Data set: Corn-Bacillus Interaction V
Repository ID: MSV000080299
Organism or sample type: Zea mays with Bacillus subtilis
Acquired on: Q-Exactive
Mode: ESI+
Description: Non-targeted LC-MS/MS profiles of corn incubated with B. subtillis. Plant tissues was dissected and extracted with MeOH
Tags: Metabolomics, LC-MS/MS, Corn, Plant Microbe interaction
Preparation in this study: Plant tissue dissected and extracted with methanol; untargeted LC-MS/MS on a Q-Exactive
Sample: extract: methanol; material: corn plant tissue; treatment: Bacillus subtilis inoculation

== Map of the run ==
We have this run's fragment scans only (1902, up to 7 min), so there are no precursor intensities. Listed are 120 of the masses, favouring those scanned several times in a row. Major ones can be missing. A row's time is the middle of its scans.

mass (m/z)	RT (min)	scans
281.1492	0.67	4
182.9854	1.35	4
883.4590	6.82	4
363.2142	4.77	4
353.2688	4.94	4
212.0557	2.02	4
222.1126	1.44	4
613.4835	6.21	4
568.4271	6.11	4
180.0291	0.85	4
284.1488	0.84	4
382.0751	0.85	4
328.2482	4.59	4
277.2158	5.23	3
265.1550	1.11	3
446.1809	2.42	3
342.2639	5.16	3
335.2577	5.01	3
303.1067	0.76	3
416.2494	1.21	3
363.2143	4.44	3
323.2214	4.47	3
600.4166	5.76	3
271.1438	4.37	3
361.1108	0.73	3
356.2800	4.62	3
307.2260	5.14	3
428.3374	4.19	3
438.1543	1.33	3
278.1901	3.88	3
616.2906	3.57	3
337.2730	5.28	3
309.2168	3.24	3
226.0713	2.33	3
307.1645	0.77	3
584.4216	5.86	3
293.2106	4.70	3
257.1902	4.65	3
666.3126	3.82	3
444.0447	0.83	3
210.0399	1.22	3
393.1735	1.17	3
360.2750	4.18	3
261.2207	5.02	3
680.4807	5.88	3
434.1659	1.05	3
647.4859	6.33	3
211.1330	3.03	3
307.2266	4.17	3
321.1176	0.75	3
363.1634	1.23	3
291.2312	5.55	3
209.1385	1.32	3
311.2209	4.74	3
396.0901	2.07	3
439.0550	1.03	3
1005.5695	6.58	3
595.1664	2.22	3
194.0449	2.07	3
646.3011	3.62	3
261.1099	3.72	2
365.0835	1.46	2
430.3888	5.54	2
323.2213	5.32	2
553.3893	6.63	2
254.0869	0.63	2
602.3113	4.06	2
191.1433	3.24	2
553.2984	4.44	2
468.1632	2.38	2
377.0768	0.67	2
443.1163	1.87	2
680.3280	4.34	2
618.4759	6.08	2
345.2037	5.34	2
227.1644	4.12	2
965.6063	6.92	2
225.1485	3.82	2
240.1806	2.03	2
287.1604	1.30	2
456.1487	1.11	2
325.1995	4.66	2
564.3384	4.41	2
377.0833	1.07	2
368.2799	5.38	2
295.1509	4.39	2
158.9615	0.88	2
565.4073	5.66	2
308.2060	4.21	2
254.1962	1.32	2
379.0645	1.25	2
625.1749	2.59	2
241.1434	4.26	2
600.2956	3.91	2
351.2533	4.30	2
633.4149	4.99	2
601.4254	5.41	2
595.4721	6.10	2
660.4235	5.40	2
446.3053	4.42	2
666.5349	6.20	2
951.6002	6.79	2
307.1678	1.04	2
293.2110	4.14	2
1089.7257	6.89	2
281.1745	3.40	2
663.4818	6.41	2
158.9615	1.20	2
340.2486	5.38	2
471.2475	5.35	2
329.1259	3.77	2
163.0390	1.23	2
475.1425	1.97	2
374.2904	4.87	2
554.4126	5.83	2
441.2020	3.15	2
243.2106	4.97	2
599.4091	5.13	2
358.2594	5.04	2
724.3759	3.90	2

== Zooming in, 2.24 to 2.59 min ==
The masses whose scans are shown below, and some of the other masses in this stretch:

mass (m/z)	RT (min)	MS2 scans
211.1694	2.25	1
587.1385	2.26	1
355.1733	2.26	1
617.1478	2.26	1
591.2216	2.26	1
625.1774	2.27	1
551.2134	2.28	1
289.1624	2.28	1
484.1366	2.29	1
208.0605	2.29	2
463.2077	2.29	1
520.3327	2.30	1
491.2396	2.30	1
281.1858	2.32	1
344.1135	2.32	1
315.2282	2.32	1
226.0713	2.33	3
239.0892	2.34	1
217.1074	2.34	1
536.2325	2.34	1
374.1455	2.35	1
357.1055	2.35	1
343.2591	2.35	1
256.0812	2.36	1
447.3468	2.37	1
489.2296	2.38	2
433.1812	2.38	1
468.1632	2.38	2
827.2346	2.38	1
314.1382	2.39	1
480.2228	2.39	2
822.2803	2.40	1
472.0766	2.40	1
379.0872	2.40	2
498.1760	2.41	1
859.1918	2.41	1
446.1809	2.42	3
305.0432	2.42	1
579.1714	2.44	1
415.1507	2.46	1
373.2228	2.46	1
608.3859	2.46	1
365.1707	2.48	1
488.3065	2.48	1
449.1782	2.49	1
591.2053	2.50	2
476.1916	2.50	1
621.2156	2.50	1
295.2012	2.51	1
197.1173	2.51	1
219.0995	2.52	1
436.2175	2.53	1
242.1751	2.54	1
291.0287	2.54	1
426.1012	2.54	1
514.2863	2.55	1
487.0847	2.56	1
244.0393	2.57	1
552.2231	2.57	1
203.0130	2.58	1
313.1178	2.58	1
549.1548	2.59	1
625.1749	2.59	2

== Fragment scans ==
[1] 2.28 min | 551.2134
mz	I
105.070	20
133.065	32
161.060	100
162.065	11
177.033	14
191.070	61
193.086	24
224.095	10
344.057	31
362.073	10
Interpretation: Ion formula C27H35O12+; adduct and structure open. (p = 1.00).
Peaks: m/z 105.070 C8H9+ | m/z 133.065 C9H9O+ | m/z 161.060 C10H9O2+ | m/z 191.070 C11H11O3+ | m/z 193.086 C11H13O3+

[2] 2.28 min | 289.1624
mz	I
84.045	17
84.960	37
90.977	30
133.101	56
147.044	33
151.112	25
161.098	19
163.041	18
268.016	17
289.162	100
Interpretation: Tentative composition C12H26NaO6+. Another ion of the same compound would help confirm this.

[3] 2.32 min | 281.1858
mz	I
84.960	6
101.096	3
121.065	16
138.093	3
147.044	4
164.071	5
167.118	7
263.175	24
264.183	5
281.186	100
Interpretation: Ion formula C15H25N2O3+; adduct and structure open. (p = 0.99).
Peaks: m/z 101.096 C6H13O+ | m/z 121.065 C8H9O+ | m/z 147.044 C9H7O2+ | m/z 164.071 C9H10NO2+ | m/z 167.118 C9H15N2O+ | m/z 263.175 C15H23N2O2+ loss of H2O | m/z 264.183 C15H24N2O2+• | m/z 281.186 precursor

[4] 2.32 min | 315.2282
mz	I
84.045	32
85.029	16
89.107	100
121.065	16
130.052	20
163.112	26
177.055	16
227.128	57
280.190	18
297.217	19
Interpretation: Tentative composition C16H31N2O4+. (p = 0.63).
Peaks: m/z 84.045 C4H6NO+ | m/z 85.029 C4H5O2+ | m/z 89.107 C4H13N2+ | m/z 121.065 C8H9O+ | m/z 130.052 C8H6N2+• | m/z 163.112 C11H15O+ | m/z 227.128 C12H19O4+ loss of C4H12N2 | m/z 280.190 C16H26NO3+ loss of H2O + NH3 | m/z 297.217 C16H29N2O3+ loss of H2O

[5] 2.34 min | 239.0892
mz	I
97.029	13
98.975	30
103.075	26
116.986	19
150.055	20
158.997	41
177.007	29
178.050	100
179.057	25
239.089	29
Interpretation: Ion formula C10H16NaO5+; adduct and structure open. Another ion of the same compound would help confirm this. Much of the strong signal is not assigned to this ion.

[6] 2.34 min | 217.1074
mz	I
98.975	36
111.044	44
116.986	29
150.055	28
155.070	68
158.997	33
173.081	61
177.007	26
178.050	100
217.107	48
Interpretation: Ion formula C10H17O5+; adduct and structure open. Another ion of the same compound would help confirm this. Much of the strong signal is not assigned to this ion.

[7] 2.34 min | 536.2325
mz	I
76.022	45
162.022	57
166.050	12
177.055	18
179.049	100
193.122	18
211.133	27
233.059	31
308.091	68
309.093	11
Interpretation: Formula candidates: C28H39KN3O3S+, score 0.66. Top candidate: [M+K]+ of C28H39N3O3S. Assuming C28H39KN3O3S+: fragments: 233.059 C16H9O2+, 211.133 C12H19O3+, 193.122 C12H17O2+, 177.055 C10H9O3+, 166.050 C8H8NO3+, 162.022 C5H8NO3S+, 76.022 C2H6NS+.

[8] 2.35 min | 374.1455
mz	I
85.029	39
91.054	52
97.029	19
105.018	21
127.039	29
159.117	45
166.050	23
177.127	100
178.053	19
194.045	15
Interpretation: Ion formula C16H24NO9+; adduct and structure open. (p = 1.00).
Peaks: m/z 85.029 C4H5O2+ | m/z 91.054 C7H7+ | m/z 97.029 C5H5O2+ | m/z 105.018 C3H5O4+ | m/z 127.039 C6H7O3+ | m/z 159.117 C12H15+ | m/z 166.050 C8H8NO3+ | m/z 177.127 C12H17O+ | m/z 194.045 C9H8NO4+

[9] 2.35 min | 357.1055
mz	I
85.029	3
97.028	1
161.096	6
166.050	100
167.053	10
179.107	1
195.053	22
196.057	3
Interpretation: Tentative composition C18H17N2O6+. This scan alone may not settle the call. (p = 0.50).
Peaks: m/z 161.096 C11H13O+ | m/z 166.050 C8H8NO3+ | m/z 195.053 C9H9NO4+•

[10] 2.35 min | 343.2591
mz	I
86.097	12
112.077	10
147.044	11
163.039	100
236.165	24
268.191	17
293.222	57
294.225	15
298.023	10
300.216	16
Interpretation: Tentative composition C18H35N2O4+. (p = 0.57).
Peaks: m/z 86.097 C5H12N+ | m/z 147.044 C9H7O2+ | m/z 163.039 C9H7O3+ | m/z 268.191 C15H26NO3+ loss of C3H9NO | m/z 293.222 C17H29N2O2+ | m/z 300.216 C16H30NO4+ loss of C2H5N

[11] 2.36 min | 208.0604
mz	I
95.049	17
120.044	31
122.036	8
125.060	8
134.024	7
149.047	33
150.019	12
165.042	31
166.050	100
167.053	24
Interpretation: Tentative composition C10H10NO4+. (p = 0.81).
Peaks: m/z 95.049 C6H7O+ | m/z 120.044 C7H6NO+ loss of C3H4O3 | m/z 125.060 C7H9O2+ loss of C3HNO2 | m/z 134.024 C7H4NO2+ loss of C3H6O2 | m/z 149.047 C8H7NO2+• | m/z 150.019 C7H4NO3+ loss of C3H6O | m/z 165.042 C8H7NO3+• | m/z 166.050 C8H8NO3+ loss of C2H2O

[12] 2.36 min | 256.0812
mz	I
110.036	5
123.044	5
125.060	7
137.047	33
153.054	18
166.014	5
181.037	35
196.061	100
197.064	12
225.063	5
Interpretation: C11H14NO6+; most likely C11H13NO6 as [M+H]+. No structure assigned. (p = 0.98).
Peaks: m/z 123.044 C7H7O2+ | m/z 125.060 C7H9O2+ | m/z 137.047 C7H7NO2+• | m/z 153.054 C8H9O3+ | m/z 166.014 C7H4NO4+ loss of C4H10O2 | m/z 181.037 C8H7NO4+• | m/z 196.061 C9H10NO4+ loss of C2H4O2

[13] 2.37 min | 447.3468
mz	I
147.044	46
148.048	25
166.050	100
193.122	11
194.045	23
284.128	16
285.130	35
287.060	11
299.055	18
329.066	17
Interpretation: C28H47O4+; most likely C28H46O4 as [M+H]+. No structure assigned. Much of the strong signal is not assigned to this ion.

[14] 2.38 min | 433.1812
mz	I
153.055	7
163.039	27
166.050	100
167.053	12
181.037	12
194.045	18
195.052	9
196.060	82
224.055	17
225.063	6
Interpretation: C18H29N2O10+; most likely C18H25NO10 as [M+NH4]+. No structure assigned. (p = 0.81).
Peaks: m/z 153.055 C8H9O3+ | m/z 163.039 C9H7O3+ | m/z 166.050 C8H8NO3+ | m/z 181.037 C8H7NO4+• | m/z 194.045 C9H8NO4+ | m/z 196.060 C9H10NO4+ | m/z 224.055 C10H10NO5+

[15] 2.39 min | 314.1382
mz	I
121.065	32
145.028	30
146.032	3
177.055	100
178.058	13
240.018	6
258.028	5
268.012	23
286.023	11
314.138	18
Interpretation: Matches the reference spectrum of feruloyltyramine. Formula C18H19NO4, ion [M+H]+, structure COc1cc(C=CC(O)=NCCc2ccc(O)cc2)ccc1O.
Peaks: m/z 121.065 C8H9O+ (piece *CCc1ccc(O)cc1) | m/z 145.028 C9H5O2+ | m/z 177.055 C10H9O3+ | m/z 314.138 precursor

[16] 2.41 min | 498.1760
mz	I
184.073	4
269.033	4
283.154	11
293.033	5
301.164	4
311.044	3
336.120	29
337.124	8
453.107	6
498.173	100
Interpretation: C24H29NNaO9+; most likely C24H29NO9 as [M+Na]+. No structure assigned. This scan alone may not settle the call. (p = 0.77).
Chance of each structure for C24H29NO9 [M+Na]+: COc1cc(C=CC(=O)NCCc2ccc(O)cc2)ccc1OC1OC(CO)C(O)C(O)C1O 5% | COc1cc2c(cc1OC1OC(CO)C(O)C(O)C1O)CCN1C(=O)C=C3C=CC(OC)CC321 5% | other 90%
Peaks: m/z 283.154 C15H23O5+ | m/z 301.164 C15H25O6+ | m/z 336.120 C18H19NNaO4+ | m/z 498.173 precursor

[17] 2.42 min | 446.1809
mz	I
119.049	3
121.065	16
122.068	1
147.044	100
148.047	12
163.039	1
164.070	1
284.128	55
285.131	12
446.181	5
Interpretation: [M+H]+ of C23H27NO8; a weak lead is O=C(C=Cc1ccc(OC2OC(CO)C(O)C(O)C2O)cc1)NCCc1ccc(O)cc1 or something close to it. (p = 0.52).
Peaks: m/z 121.065 C8H9O+ | m/z 147.044 C9H7O2+ | m/z 284.128 C17H18NO3+ | m/z 446.181 precursor

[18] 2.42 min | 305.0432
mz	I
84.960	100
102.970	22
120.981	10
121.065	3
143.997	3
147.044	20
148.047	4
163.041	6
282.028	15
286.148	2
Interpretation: Reads as inorganic or metal-containing ion. (p = 0.80)

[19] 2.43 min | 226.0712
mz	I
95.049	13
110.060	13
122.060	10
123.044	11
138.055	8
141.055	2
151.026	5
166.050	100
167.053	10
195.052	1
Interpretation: Ion formula C10H12NO5+; adduct and structure open. (p = 1.00).
Peaks: m/z 95.049 C6H7O+ | m/z 110.060 C6H8NO+ | m/z 122.060 C7H8NO+ | m/z 123.044 C7H7O2+ | m/z 138.055 C7H8NO2+ loss of C3H4O3 | m/z 166.050 C8H8NO3+ loss of C2H4O2

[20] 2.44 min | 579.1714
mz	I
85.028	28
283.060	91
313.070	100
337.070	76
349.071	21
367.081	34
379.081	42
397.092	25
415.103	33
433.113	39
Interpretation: C27H31O14+; most likely C27H30O14 as [M+H]+. No structure assigned. (p = 0.99).
Peaks: m/z 85.028 C4H5O2+ | m/z 283.060 C16H11O5+ | m/z 313.070 C17H13O6+ | m/z 337.070 C19H13O6+ | m/z 367.081 C20H15O7+ | m/z 397.092 C21H17O8+ | m/z 415.103 C21H19O9+ | m/z 433.113 C21H21O10+

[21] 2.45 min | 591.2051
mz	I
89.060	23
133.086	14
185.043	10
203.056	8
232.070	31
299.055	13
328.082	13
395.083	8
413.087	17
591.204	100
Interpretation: C27H36NaO13+; most likely C27H36O13 as [M+Na]+. No structure assigned. (p = 0.95).
Chance of each structure for C27H36O13 [M+Na]+: Guaiacylglycerol beta-sinapyl ether 7-O-glucoside, COc1cc(C(OC2OC(CO)C(O)C(O)C2O)C(CO)Oc2c(OC)cc(C=CCO)cc2OC)ccc1O 8% | COc1cc(C(O)C(COC2OC(CO)C(O)C(O)C2O)Oc2c(OC)cc(C=CCO)cc2OC)ccc1O 4% | Citrusin B, COc1cc(C(O)C(CO)Oc2c(OC)cc(C=CCO)cc2OC)ccc1OC1OC(CO)C(O)C(O)C1O 4% | other 84%
Peaks: m/z 89.060 C4H9O2+ | m/z 185.043 C6H10NaO5+ | m/z 203.056 C8H11O6+ | m/z 232.070 C11H13NaO4+• | m/z 299.055 C16H11O6+ | m/z 395.083 C14H19O13+ | m/z 413.087 C19H18NaO9+ | m/z 591.204 precursor

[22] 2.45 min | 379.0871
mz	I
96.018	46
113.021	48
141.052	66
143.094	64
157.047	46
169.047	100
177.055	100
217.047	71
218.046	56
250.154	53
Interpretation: Not annotated.

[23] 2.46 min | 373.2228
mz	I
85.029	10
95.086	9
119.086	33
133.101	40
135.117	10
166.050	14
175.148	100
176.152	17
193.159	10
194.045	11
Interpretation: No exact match. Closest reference: Linarionoside B, CC1=C(CCC(C)OC2OC(CO)C(O)C(O)C2O)C(C)(C)CC(O)C1 ([M+H]+ 375.2377), shifted by -2.0157 (-H2). Ion C19H33O7+, neutral C19H32O7. The scaffold is a hypothesis.
Peaks: m/z 85.029 C4H5O2+ | m/z 95.086 C7H11+ | m/z 119.086 C9H11+ | m/z 135.117 C10H15+ | m/z 175.148 C13H19+ | m/z 193.159 C13H21O+

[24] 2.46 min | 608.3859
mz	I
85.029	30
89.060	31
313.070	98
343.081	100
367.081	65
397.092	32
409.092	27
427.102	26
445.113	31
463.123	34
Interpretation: Tentative composition C26H58NO14+. This scan alone may not settle the call. Much of the strong signal is not assigned to this ion.

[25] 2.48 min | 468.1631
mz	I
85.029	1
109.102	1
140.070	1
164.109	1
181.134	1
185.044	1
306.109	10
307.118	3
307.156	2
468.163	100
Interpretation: Elutes with scan 17, and the two masses fit one molecule, C23H27NO8, as [M+H]+ there and [M+Na]+ here. That would make the ion C23H27NNaO8+.
Chance of each structure for C23H27NO8 [M+Na]+: O=C(C=Cc1ccc(OC2OC(CO)C(O)C(O)C2O)cc1)NCCc1ccc(O)cc1 24% | O=C(C=Cc1ccc(O)cc1)NCCc1ccc(OC2OC(CO)C(O)C(O)C2O)cc1 17% | O=C(c1ccc(-c2ccc(OC3OC(CO)C(O)C(O)C3O)cc2)cc1)N1CCOCC1 6% | O=C(C=Cc1ccc(O)c(OC2OC(CO)C(O)C(O)C2O)c1)NCCc1ccccc1 (in silico) 3% | other 50%
Peaks: m/z 85.029 C4H5O2+ | m/z 109.102 C8H13+ | m/z 140.070 C7H10NO2+ | m/z 185.044 C8H9O5+ | m/z 306.109 C17H17NNaO3+ | m/z 307.118 C16H19O6+ | m/z 468.163 precursor

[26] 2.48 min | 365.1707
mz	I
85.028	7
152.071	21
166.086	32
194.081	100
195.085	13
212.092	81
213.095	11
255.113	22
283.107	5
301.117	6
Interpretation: Tentative composition C18H25N2O6+. (p = 0.84).
Peaks: m/z 85.028 C4H5O2+ | m/z 152.071 C8H10NO2+ | m/z 166.086 C9H12NO2+ | m/z 194.081 C10H12NO3+ | m/z 212.092 C10H14NO4+ | m/z 255.113 C15H15N2O2+ | m/z 283.107 C16H15N2O3+ | m/z 301.117 C16H17N2O4+

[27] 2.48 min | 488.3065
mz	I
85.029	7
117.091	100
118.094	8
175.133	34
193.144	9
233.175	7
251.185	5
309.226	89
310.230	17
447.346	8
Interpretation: C21H46NO11+; most likely C21H42O11 as [M+NH4]+. No structure assigned. (p = 0.99).
Chance of each structure for C21H42O11 [M+NH4]+: CC(O)COC(C)COC(C)COC(C)COC(C)COC1OC(CO)C(O)C(O)C1O (in silico) 7% | CC(CO)OCC(C)OCC(C)OCC(C)OCC(C)OC1OC(CO)C(O)C(O)C1O (in silico) 6% | other 87%
Peaks: m/z 85.029 C4H5O2+ | m/z 117.091 C6H13O2+ | m/z 175.133 C9H19O3+ | m/z 193.144 C9H21O4+ | m/z 233.175 C12H25O4+ | m/z 251.185 C12H27O5+ | m/z 309.226 C15H33O6+

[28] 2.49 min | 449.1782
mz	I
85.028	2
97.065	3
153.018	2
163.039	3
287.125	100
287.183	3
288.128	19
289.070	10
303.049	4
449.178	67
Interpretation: C21H30NaO9+; most likely C21H30O9 as [M+Na]+. No structure assigned. (p = 0.91).
Peaks: m/z 287.125 C15H20NaO4+ | m/z 289.070 C13H14NaO6+ | m/z 449.178 precursor

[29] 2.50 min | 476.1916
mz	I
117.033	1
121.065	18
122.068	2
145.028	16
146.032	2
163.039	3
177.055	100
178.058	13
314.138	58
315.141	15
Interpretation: C24H30NO9+; most likely C24H29NO9 as [M+H]+. No structure assigned. (p = 0.99). Likely class: Organooxygen compounds.
Chance of each structure for C24H29NO9 [M+H]+: COc1cc(C=CC(=O)NCCc2ccc(O)cc2)ccc1OC1OC(CO)C(O)C(O)C1O 47% | N-feruloyl tyramine-4-O-glucoside, COc1cc(C=CC(=O)NCCc2ccc(OC3OC(CO)C(O)C(O)C3O)cc2)ccc1O 30% | other 23%
Peaks: m/z 121.065 C8H9O+ | m/z 145.028 C9H5O2+ | m/z 177.055 C10H9O3+ | m/z 314.138 C18H20NO4+

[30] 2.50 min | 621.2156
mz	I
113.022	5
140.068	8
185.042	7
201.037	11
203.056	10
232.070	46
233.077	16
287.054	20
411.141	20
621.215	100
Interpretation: C28H38NaO14+; most likely C28H38O14 as [M+Na]+. No structure assigned. This scan alone may not settle the call. (p = 0.92).
Chance of each structure for C28H38O14 [M+Na]+: COc1cc(C(OC2OC(CO)C(O)C(O)C2O)C(CO)Oc2c(OC)cc(C=CCO)cc2OC)cc(OC)c1O 7% | COc1cc(C(O)C(COC2OC(CO)C(O)C(O)C2O)Oc2c(OC)cc(CC=CO)cc2OC)cc(OC)c1O 7% | other 86%
Peaks: m/z 113.022 C5H5O3+ | m/z 185.042 C6H10NaO5+ | m/z 201.037 C6H10NaO6+ | m/z 203.056 C8H11O6+ | m/z 232.070 C11H13NaO4+• | m/z 233.077 C11H14NaO4+ | m/z 411.141 C21H24NaO7+ | m/z 621.215 precursor

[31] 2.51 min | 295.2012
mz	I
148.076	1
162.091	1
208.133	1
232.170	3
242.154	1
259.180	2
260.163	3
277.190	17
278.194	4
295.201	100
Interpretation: Formula only (level 4): C16H26N2O3, [M+H]+.
Peaks: m/z 148.076 C9H10NO+ | m/z 162.091 C10H12NO+ | m/z 208.133 C12H18NO2+ loss of C4H9NO | m/z 232.170 C15H22NO+ loss of CH5NO2 | m/z 242.154 C16H20NO+ loss of 2 H2O + NH3 | m/z 259.180 C16H23N2O+ loss of 2 H2O | m/z 260.163 C16H22NO2+ loss of H2O + NH3 | m/z 277.190 C16H25N2O2+ loss of H2O | m/z 295.201 precursor

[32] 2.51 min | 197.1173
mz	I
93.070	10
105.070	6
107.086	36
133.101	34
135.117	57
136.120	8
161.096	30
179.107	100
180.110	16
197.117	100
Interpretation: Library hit: Loliolide; C11H16O3; [M+H]+; CC1(C)CC(O)CC2(C)OC(=O)C=C12. Stereochemistry is not determined.
Peaks: m/z 93.070 C7H9+ | m/z 105.070 C8H9+ loss of C3H8O3 | m/z 107.086 C8H11+ loss of C3H6O3 | m/z 135.117 C10H15+ loss of CH2O3 | m/z 161.096 C11H13O+ loss of 2 H2O | m/z 179.107 C11H15O2+ loss of H2O | m/z 197.117 precursor

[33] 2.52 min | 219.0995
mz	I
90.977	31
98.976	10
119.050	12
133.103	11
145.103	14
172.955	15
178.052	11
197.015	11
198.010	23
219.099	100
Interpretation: Comes out with scan 32, and the two masses fit one molecule, C11H16O3, as [M+H]+ there and [M+Na]+ here. That would make the ion C11H16NaO3+.

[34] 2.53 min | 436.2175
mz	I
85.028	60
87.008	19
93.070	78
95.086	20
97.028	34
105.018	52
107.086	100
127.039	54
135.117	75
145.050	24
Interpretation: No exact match. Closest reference: 2-(hydroxymethyl)-6-[4-(hydroxymethyl)-1-propan-2-ylcyclohex-3-en-1-yl]oxyoxane-3,4,5-triol, CC(C)C1(OC2OC(CO)C(O)C(O)C2O)CC=C(CO)CC1 ([M+NH4]+ 350.2173), shifted by +86.0004 (+C3H2O3). Ion C19H34NO10+, neutral C19H30O10. Treat the relationship as a lead only.
Peaks: m/z 85.028 C4H5O2+ | m/z 93.070 C7H9+ | m/z 95.086 C7H11+ | m/z 97.028 C5H5O2+ | m/z 107.086 C8H11+ | m/z 127.039 C6H7O3+ | m/z 135.117 C10H15+ | m/z 145.050 C6H9O4+

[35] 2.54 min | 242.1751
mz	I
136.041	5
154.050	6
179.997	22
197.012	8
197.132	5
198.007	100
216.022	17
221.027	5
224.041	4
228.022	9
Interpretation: Tentative composition C13H24NO3+. Much of the strong signal is not assigned to this ion.

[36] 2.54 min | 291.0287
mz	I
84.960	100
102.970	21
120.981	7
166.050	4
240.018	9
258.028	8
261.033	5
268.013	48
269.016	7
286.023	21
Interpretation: Reads as calcium adduct ion (CaC11H11N2O5+). (p = 0.65)

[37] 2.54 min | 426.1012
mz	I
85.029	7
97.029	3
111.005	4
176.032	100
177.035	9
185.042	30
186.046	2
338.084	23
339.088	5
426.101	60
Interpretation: C16H21NNaO11+; most likely C16H21NO11 as [M+Na]+. No structure assigned. (p = 0.82).
Peaks: m/z 85.029 C4H5O2+ | m/z 111.005 C3H4NaO3+ | m/z 176.032 C7H7NNaO3+ | m/z 185.042 C6H10NaO5+ | m/z 338.084 C13H17NNaO8+ loss of C3H4O3 | m/z 426.101 precursor

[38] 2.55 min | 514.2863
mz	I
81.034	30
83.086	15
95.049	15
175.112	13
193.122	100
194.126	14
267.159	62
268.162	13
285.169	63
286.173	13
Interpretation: C22H44NO12+; most likely C22H40O12 as [M+NH4]+. No structure assigned. (p = 0.93).
Peaks: m/z 81.034 C5H5O+ | m/z 83.086 C6H11+ | m/z 95.049 C6H7O+ | m/z 175.112 C12H15O+ | m/z 193.122 C12H17O2+ | m/z 267.159 C15H23O4+

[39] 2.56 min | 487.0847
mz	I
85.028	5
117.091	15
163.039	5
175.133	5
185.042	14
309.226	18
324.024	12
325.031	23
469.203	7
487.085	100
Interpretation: Hyperoside, O=c1c(OC2OC(CO)C(O)C(O)C2O)c(-c2ccc(O)c(O)c2)oc2cc(O)cc(O)c12 or a close isomer (C21H20O12, [M+Na]+). (p = 0.96).
Peaks: m/z 85.028 C4H5O2+ | m/z 117.091 C6H13O2+ | m/z 163.039 C9H7O3+ | m/z 185.042 C6H10NaO5+ | m/z 324.024 C15H9NaO7+• | m/z 325.031 C15H10NaO7+ | m/z 487.085 precursor

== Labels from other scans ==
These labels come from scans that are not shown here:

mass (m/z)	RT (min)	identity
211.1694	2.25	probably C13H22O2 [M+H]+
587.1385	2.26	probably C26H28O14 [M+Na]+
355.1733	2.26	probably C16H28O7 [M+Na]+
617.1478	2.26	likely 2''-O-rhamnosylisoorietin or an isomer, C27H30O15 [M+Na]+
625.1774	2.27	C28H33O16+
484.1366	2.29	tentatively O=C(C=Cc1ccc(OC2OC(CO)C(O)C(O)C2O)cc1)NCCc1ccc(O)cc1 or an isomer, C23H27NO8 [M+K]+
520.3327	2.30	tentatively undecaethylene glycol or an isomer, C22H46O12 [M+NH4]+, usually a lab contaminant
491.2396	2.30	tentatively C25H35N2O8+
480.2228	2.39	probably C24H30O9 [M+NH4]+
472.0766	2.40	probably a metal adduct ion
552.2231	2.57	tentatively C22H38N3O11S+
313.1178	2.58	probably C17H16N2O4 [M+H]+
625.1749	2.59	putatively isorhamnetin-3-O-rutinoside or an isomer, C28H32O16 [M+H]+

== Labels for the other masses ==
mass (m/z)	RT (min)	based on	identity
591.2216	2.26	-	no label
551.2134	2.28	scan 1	C27H35O12+
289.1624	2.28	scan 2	tentatively C12H26NaO6+
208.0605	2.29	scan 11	tentatively C10H10NO4+
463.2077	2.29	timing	probably [M+NH4]+ of the molecule that gives 484.1366 (C23H27NO8)
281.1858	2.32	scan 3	C15H25N2O3+
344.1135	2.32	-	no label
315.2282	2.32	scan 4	tentatively C16H31N2O4+
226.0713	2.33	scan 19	C10H12NO5+
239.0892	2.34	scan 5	probably C10H16NaO5+ (the spectrum may be mixed)
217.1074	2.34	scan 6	probably C10H17O5+ (the spectrum may be mixed)
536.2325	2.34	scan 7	no label
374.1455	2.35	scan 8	C16H24NO9+
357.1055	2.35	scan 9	tentatively C18H17N2O6+
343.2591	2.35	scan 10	tentatively C18H35N2O4+
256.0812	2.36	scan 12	probably C11H13NO6 [M+H]+
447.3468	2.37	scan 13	probably C28H46O4 [M+H]+ (the spectrum may be mixed)
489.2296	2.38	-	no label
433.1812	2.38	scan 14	probably C18H25NO10 [M+NH4]+
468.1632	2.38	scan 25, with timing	probably [M+Na]+ of the molecule that gives 446.1809 (C23H27NO8)
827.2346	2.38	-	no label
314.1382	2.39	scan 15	putatively feruloyltyramine, C18H19NO4 [M+H]+
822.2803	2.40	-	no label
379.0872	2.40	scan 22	no label
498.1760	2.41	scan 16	probably C24H29NO9 [M+Na]+
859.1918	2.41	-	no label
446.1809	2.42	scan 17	tentatively O=C(C=Cc1ccc(OC2OC(CO)C(O)C(O)C2O)cc1)NCCc1ccc(O)cc1 or an isomer, C23H27NO8 [M+H]+
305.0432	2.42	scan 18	probably an inorganic or metal-containing ion
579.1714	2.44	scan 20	probably C27H30O14 [M+H]+
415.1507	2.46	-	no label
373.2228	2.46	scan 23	probably C19H32O7 [M+H]+
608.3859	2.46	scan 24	tentatively C26H58NO14+ (the spectrum may be mixed)
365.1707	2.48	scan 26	tentatively C18H25N2O6+
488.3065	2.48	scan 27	probably C21H42O11 [M+NH4]+
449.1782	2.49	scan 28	probably C21H30O9 [M+Na]+
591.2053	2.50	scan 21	probably C27H36O13 [M+Na]+
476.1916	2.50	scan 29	probably C24H29NO9 [M+H]+
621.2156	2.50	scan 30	probably C28H38O14 [M+Na]+
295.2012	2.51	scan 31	probably C16H26N2O3 [M+H]+
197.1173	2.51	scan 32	putatively Loliolide, C11H16O3 [M+H]+
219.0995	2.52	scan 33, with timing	probably [M+Na]+ of the molecule that gives 197.1173 (putatively Loliolide)
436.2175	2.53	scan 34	probably C19H30O10 [M+NH4]+
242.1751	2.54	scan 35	tentatively C13H24NO3+ (the spectrum may be mixed)
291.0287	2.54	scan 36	probably a calcium adduct ion
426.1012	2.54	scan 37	probably C16H21NO11 [M+Na]+
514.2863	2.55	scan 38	probably C22H40O12 [M+NH4]+
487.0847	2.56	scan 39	Hyperoside or an isomer, C21H20O12 [M+Na]+
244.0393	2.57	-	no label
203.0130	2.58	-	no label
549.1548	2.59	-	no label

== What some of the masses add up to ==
- At 2.29 min, 2 masses probably come from one molecule, tentatively O=C(C=Cc1ccc(OC2OC(CO)C(O)C(O)C2O)cc1)NCCc1ccc(O)cc1 or an isomer (C23H27NO8): 484.1366 [M+K]+ and 463.2077 [M+NH4]+.
- At 2.42 min, 2 masses probably come from one molecule, tentatively O=C(C=Cc1ccc(OC2OC(CO)C(O)C(O)C2O)cc1)NCCc1ccc(O)cc1 or an isomer (C23H27NO8): 446.1809 [M+H]+ and 468.1632 [M+Na]+.
- At 2.51 min, 2 masses probably come from one molecule, putatively Loliolide (C11H16O3): 197.1173 [M+H]+ and 219.0995 [M+Na]+.